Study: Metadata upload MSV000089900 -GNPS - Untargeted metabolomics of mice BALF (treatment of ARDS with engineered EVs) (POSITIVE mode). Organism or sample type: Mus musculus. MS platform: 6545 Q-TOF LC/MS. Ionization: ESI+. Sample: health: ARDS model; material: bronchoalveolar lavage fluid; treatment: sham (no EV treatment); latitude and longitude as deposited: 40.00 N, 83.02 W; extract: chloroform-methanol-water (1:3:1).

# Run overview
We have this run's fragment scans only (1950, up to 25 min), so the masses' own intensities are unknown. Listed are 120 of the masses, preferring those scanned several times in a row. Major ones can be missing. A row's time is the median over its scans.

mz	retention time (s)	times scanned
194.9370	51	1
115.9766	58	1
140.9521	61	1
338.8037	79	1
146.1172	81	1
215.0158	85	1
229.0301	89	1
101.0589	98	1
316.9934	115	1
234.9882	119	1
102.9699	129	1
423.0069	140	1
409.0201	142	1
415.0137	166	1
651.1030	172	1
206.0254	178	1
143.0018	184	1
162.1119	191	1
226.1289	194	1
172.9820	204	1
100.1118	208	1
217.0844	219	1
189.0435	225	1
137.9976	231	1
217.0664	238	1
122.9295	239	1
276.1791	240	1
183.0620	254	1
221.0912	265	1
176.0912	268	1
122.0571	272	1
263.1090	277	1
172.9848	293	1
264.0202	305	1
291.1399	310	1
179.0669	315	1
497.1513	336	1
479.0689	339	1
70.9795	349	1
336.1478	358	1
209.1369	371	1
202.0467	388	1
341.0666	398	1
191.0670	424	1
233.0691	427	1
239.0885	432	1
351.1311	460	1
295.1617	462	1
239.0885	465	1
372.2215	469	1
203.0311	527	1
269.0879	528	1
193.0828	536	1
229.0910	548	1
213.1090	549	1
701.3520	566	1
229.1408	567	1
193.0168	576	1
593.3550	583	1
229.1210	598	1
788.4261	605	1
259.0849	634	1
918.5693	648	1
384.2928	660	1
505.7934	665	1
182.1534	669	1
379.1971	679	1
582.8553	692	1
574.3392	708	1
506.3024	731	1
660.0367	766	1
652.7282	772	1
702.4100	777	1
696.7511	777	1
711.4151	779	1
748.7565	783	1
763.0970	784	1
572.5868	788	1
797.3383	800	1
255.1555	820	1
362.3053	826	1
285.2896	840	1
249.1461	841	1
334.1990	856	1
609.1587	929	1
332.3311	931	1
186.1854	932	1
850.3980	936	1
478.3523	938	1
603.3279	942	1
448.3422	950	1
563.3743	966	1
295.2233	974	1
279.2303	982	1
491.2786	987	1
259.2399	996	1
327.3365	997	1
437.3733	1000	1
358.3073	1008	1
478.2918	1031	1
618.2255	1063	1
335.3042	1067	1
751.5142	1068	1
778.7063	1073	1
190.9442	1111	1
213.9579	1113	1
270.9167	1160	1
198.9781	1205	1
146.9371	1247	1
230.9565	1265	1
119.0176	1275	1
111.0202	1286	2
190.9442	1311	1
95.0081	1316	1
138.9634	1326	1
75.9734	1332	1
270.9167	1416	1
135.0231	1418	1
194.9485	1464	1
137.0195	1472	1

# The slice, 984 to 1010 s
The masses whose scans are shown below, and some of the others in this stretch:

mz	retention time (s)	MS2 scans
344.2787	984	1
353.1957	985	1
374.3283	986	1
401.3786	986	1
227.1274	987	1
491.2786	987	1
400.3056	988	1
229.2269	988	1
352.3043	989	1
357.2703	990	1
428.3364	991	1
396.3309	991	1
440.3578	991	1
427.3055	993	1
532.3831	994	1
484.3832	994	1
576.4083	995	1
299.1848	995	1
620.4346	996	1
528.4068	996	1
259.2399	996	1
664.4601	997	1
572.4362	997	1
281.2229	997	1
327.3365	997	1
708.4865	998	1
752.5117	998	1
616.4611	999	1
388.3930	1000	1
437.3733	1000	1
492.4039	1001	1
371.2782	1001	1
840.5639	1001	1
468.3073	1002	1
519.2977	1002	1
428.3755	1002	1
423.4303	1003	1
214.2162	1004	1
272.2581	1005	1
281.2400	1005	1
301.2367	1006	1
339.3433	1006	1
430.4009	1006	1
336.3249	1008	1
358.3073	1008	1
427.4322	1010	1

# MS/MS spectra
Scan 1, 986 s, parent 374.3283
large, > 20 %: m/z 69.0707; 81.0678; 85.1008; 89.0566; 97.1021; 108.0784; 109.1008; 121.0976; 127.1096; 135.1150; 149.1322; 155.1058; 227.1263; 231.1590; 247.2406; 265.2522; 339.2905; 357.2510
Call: Best ion formula, uncertain: C21H44NO4+. This scan alone may not settle the call.

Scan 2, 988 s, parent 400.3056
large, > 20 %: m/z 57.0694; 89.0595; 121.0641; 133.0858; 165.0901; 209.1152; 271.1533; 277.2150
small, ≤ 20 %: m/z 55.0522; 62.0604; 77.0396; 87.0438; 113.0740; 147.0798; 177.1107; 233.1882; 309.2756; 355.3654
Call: Likely Triton X-45(n=4), CC(C)(C)CC(C)(C)c1ccc(OCCOCCOCCOCCO)cc1 (C22H38O5, [M+NH4]+).
Peak assignments:
- 57.0694 = C4H9+ from *C(C)(C)C
- 121.0641 = C8H9O+
- 147.0798 = C10H11O+
- 165.0901 = C10H13O2+
- 209.1152 = C12H17O3+
- 271.1533 = C14H23O5+ from *c1ccc(OCCOCCOCCOCCO)cc1
Ranked candidates for C22H38O5 [M+NH4]+:
- 0.78 Triton X-45(n=4), CC(C)(C)CC(C)(C)c1ccc(OCCOCCOCCOCCO)cc1
- 0.22 something else

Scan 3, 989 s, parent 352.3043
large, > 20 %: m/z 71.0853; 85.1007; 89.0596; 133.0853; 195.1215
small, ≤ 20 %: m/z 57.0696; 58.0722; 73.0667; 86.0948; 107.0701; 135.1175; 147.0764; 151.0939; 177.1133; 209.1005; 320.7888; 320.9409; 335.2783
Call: [M+NH4]+ of C18H38O5; a weak lead is 2-[2-[2-(2-decoxyethoxy)ethoxy]ethoxy]ethanol, CCCCCCCCCCOCCOCCOCCOCCO or something close to it.
Peak assignments:
- 57.0696 = C4H9+
- 71.0853 = C5H11+
- 85.1007 = C6H13+
- 107.0701 = C4H11O3+
- 195.1215 = C8H19O5+
- 335.2783 = C18H39O5+ loss of NH3

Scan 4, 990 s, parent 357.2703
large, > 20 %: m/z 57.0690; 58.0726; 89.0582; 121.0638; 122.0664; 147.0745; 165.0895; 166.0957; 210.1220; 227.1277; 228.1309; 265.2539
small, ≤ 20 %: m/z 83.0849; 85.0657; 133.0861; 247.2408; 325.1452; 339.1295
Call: No confident match or formula.

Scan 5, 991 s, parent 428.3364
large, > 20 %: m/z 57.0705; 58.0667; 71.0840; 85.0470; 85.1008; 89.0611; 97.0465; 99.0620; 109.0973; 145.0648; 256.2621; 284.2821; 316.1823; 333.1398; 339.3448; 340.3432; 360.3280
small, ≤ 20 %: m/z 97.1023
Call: Best ion formula, uncertain: C24H46NO5+. This scan alone may not settle the call. Some main peaks are unassigned, so the spectrum may be mixed.

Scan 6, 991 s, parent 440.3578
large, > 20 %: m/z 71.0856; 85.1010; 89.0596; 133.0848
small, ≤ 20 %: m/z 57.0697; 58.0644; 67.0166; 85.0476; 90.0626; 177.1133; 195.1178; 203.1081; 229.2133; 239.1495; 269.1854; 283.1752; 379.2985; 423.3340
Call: [M+NH4]+ of C22H46O7; a weak lead is CCCCCCCCCCOCCOCCOCCOCCOCCOCCO or something close to it. Class: Organooxygen compounds.
Peak assignments:
- 57.0697 = C4H9+
- 67.0166 = C4H3O+
- 71.0856 = C5H11+
- 85.1010 = C6H13+
- 89.0596 = C4H9O2+
- 133.0848 = C6H13O3+
- 177.1133 = C11H15NO+•
- 239.1495 = C10H23O6+
- 283.1752 = C12H27O7+

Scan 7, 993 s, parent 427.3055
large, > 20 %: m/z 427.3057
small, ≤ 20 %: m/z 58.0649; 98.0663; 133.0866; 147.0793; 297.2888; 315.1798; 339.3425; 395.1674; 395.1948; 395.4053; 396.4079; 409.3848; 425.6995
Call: Best ion formula, uncertain: C24H43O6+. This ion alone may not settle the call.

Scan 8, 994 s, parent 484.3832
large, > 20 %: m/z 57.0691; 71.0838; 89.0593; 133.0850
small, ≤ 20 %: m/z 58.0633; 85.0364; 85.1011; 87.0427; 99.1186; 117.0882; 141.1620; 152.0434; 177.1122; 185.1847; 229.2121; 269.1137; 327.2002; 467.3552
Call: [M+NH4]+ of C24H50O8; a weak lead is CCCCCCCCCCOCCOCCOCCOCCOCCOCCOCCO or something close to it. Class: Organooxygen compounds.
Peak assignments:
- 57.0691 = C4H9+
- 85.1011 = C6H13+
- 87.0427 = C4H7O2+
- 89.0593 = C4H9O2+
- 133.0850 = C6H13O3+
- 177.1122 = C8H17O4+
- 327.2002 = C14H31O8+
- 467.3552 = C24H51O8+ loss of NH3

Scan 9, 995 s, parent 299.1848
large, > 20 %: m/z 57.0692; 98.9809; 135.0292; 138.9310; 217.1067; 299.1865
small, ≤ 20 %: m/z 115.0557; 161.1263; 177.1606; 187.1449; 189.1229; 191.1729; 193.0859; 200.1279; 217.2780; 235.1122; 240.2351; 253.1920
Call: Candidate ion formulas, none certain: C16H27O5+, score 0.29.

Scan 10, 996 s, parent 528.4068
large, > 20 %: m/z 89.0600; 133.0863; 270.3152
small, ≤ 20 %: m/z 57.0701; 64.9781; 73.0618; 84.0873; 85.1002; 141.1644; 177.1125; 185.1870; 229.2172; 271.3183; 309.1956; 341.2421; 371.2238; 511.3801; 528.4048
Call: Best ion formula, uncertain: C26H58NO9+. This scan alone may not settle the call.
Peak assignments:
- 57.0701 = C4H9+
- 85.1002 = C6H13+
- 89.0600 = C4H9O2+
- 133.0863 = C6H13O3+
- 177.1125 = C8H17O4+
- 270.3152 = C18H40N+
- 371.2238 = C16H35O9+
- 511.3801 = C26H55O9+ loss of NH3
- 528.4048 = C26H58NO9+ (precursor)

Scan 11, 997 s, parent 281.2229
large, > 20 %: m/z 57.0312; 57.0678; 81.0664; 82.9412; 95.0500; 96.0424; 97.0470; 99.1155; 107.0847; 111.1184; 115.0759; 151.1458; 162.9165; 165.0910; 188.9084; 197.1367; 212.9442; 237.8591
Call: Unknown.

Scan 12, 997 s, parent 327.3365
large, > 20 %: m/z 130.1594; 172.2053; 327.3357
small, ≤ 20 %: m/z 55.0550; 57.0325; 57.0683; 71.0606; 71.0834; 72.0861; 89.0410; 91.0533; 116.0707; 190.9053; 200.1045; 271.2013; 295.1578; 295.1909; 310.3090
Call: Best ion formula, uncertain: C20H43N2O+.
Peak assignments:
- 55.0550 = C4H7+
- 57.0325 = C3H5O+
- 71.0606 = C3H7N2+
- 91.0533 = C7H7+
- 130.1594 = C8H20N+
- 172.2053 = C11H26N+
- 310.3090 = C20H40NO+ loss of NH3
- 327.3357 = C20H43N2O+ (precursor)

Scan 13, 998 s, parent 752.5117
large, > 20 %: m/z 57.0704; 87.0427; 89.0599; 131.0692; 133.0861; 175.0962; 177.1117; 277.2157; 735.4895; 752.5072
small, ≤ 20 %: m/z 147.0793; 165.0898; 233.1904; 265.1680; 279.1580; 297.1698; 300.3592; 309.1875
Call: [M+NH4]+ of C38H70O13; best candidate, uncertain: CC(C)(C)CC(C)(C)c1ccc(OCCOCCOCCOCCOCCOCCOCCOCCOCCOCCOCCOCCO)cc1.
Peak assignments:
- 57.0704 = C4H9+
- 87.0427 = C4H7O2+
- 89.0599 = C4H9O2+
- 131.0692 = C6H11O3+
- 133.0861 = C6H13O3+
- 147.0793 = C10H11O+
- 165.0898 = C10H13O2+
- 175.0962 = C8H15O4+
- 177.1117 = C8H17O4+
- 233.1904 = C16H25O+
- 277.2157 = C18H29O2+
- 279.1580 = C16H23O4+
- 297.1698 = C16H25O5+
- 309.1875 = C14H29O7+
- 735.4895 = C38H71O13+ loss of NH3
- 752.5072 = C38H74NO13+ (precursor)
Ranked candidates for C38H70O13 [M+NH4]+:
- 0.55 CC(C)(C)CC(C)(C)c1ccc(OCCOCCOCCOCCOCCOCCOCCOCCOCCOCCOCCOCCO)cc1
- 0.08 CCCCCCCCc1ccc(OCCOCCOCCOCCOCCOCCOCCOCCOCCOCCOCCOCCO)cc1
- 0.37 something else

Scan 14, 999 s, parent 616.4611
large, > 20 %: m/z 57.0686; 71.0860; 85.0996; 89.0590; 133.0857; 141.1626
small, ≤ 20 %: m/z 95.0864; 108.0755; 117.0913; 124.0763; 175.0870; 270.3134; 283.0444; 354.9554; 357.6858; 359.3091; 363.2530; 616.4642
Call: Likely CCCCCCCCCCOCCOCCOCCOCCOCCOCCOCCOCCOCCOCCO or a close isomer (C30H62O11, [M+NH4]+).
Peak assignments:
- 57.0686 = C4H9+
- 71.0860 = C5H11+
- 89.0590 = C4H9O2+
- 117.0913 = C6H13O2+
- 133.0857 = C6H13O3+
- 141.1626 = C10H21+
- 270.3134 = C18H40N+
- 616.4642 = C30H66NO11+ (precursor)

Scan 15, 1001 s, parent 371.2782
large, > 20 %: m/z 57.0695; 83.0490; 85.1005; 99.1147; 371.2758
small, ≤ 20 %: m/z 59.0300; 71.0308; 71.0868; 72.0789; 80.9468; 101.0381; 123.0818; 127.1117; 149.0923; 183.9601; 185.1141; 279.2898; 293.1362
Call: Best ion formula, uncertain: C21H39O5+.
Peak assignments:
- 57.0695 = C4H9+
- 83.0490 = C5H7O+
- 85.1005 = C6H13+
- 101.0381 = C8H5+
- 127.1117 = C8H15O+
- 371.2758 = C21H39O5+ (precursor)

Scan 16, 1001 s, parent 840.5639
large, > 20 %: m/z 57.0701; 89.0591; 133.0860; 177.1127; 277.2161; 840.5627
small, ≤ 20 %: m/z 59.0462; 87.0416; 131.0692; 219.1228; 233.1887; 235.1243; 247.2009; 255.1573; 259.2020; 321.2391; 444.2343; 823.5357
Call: Best ion formula, uncertain: C42H82NO15+.
Peak assignments:
- 57.0701 = C4H9+
- 89.0591 = C4H9O2+
- 131.0692 = C6H11O3+
- 133.0860 = C6H13O3+
- 219.1228 = C10H19O5+
- 233.1887 = C16H25O+
- 255.1573 = C14H23O4+
- 277.2161 = C18H29O2+
- 321.2391 = C20H33O3+
- 444.2343 = C25H34NO6+
- 823.5357 = C42H79O15+ loss of NH3
- 840.5627 = C42H82NO15+ (precursor)

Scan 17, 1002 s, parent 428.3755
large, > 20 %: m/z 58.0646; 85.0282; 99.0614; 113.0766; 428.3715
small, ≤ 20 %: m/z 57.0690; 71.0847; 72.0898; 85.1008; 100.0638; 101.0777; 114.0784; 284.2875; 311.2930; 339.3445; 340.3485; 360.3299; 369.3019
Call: Neutral losses: C3H9N to 369.3019.

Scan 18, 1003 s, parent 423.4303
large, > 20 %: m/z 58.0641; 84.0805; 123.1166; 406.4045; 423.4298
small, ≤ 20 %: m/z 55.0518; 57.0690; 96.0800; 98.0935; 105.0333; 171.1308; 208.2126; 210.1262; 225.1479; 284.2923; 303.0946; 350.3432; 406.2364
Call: Likely N-(2,2,6,6-tetramethylpiperidin-4-yl)octadecanamide, CCCCCCCCCCCCCCCCCC(=O)NC1CC(C)(C)NC(C)(C)C1 or a close isomer (C27H54N2O, [M+H]+).
Peak assignments:
- 57.0690 = C4H9+
- 58.0641 = C3H8N+
- 84.0805 = C5H10N+
- 96.0800 = C6H10N+
- 123.1166 = C9H15+
- 284.2923 = C18H38NO+
- 406.4045 = C27H52NO+ loss of NH3
- 423.4298 = C27H55N2O+ (precursor)

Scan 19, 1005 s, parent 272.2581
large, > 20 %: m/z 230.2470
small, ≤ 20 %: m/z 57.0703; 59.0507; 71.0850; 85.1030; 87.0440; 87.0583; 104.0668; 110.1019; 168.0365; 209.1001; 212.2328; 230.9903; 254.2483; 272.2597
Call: [M+H]+ of C16H33NO2; a weak lead is N-dodecyl-N-(2-hydroxyethyl)acetamide, CCCCCCCCCCCCN(CCO)C(C)=O or something close to it. Class: Carboxylic acids and derivatives.
Peak assignments:
- 71.0850 = C5H11+
- 87.0440 = C4H7O2+
- 230.2470 = C14H32NO+ loss of C2H2O
- 254.2483 = C16H32NO+ loss of H2O
- 272.2597 = C16H34NO2+ (precursor)

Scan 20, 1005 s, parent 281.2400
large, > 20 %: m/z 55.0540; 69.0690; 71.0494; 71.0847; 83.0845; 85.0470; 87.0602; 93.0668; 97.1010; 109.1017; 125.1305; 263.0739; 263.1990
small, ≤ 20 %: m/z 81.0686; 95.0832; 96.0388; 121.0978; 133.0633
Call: Not annotated.

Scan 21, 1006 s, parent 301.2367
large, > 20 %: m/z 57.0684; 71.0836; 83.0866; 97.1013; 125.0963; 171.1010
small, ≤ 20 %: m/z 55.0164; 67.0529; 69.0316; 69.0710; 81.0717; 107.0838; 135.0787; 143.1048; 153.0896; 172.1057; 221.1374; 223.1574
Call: Candidate ion formulas, none certain: C17H33O4+, score 0.45. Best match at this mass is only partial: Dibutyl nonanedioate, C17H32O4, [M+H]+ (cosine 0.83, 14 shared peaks).

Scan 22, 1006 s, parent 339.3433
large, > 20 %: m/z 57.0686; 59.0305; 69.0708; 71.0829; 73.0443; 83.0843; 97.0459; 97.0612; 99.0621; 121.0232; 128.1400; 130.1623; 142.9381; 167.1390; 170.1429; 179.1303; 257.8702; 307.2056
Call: No annotation.

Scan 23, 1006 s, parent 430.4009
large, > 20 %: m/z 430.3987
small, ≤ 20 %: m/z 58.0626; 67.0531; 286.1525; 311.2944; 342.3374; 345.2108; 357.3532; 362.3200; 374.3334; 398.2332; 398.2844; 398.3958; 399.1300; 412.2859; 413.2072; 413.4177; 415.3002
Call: Best ion formula, uncertain: C27H53NNaO+. This ion alone may not settle the call.

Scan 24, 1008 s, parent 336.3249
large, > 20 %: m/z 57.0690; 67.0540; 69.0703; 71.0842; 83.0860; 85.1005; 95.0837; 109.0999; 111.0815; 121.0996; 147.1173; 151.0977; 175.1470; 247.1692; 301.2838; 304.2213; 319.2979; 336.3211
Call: Best ion formula, uncertain: C22H42NO+.

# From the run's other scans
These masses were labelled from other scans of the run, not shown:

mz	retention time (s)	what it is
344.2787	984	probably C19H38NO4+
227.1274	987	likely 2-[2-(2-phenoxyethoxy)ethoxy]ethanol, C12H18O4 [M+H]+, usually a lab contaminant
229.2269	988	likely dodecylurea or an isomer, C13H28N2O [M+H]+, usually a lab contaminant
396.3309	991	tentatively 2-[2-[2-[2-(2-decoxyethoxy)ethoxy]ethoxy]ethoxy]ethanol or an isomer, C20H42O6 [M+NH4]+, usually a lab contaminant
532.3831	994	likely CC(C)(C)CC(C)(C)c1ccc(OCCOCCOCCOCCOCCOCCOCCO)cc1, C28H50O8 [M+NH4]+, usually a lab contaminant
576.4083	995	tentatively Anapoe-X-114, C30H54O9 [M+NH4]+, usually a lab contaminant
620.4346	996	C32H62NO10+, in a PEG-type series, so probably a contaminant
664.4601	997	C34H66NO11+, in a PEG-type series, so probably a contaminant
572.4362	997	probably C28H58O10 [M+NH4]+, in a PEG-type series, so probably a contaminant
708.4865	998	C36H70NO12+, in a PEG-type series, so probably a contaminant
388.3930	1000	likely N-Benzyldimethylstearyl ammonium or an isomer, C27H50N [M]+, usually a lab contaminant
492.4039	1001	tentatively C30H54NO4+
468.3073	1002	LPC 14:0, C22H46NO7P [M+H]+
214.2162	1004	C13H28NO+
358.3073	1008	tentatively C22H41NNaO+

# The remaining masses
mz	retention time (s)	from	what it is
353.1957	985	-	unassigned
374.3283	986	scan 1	tentatively C21H44NO4+
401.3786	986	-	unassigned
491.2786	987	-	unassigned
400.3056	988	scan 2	likely Triton X-45(n=4), C22H38O5 [M+NH4]+, usually a lab contaminant
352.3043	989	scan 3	tentatively 2-[2-[2-(2-decoxyethoxy)ethoxy]ethoxy]ethanol or an isomer, C18H38O5 [M+NH4]+, usually a lab contaminant
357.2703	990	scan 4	unassigned
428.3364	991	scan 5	tentatively C24H46NO5+ (the spectrum may be mixed)
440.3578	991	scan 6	tentatively CCCCCCCCCCOCCOCCOCCOCCOCCOCCO or an isomer, C22H46O7 [M+NH4]+, usually a lab contaminant
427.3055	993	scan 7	tentatively C24H43O6+
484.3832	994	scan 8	tentatively CCCCCCCCCCOCCOCCOCCOCCOCCOCCOCCO or an isomer, C24H50O8 [M+NH4]+, usually a lab contaminant
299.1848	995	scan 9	unassigned
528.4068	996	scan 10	tentatively C26H58NO9+, in a PEG-type series, so probably a contaminant
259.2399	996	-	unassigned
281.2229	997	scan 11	unassigned
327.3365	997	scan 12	tentatively C20H43N2O+
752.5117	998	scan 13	tentatively CC(C)(C)CC(C)(C)c1ccc(OCCOCCOCCOCCOCCOCCOCCOCCOCCOCCOCCOCCO)cc1, C38H70O13 [M+NH4]+, usually a lab contaminant
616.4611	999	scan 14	likely CCCCCCCCCCOCCOCCOCCOCCOCCOCCOCCOCCOCCOCCO or an isomer, C30H62O11 [M+NH4]+, usually a lab contaminant
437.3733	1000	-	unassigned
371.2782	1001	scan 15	tentatively C21H39O5+
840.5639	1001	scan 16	tentatively C42H82NO15+
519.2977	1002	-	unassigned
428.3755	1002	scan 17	unassigned
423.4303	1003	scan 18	likely N-(2,2,6,6-tetramethylpiperidin-4-yl)octadecanamide or an isomer, C27H54N2O [M+H]+, usually a lab contaminant
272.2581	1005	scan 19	tentatively N-dodecyl-N-(2-hydroxyethyl)acetamide or an isomer, C16H33NO2 [M+H]+, usually a lab contaminant
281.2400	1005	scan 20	unassigned
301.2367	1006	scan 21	unassigned
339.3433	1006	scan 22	unassigned
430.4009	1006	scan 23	tentatively C27H53NNaO+
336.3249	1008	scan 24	tentatively C22H42NO+
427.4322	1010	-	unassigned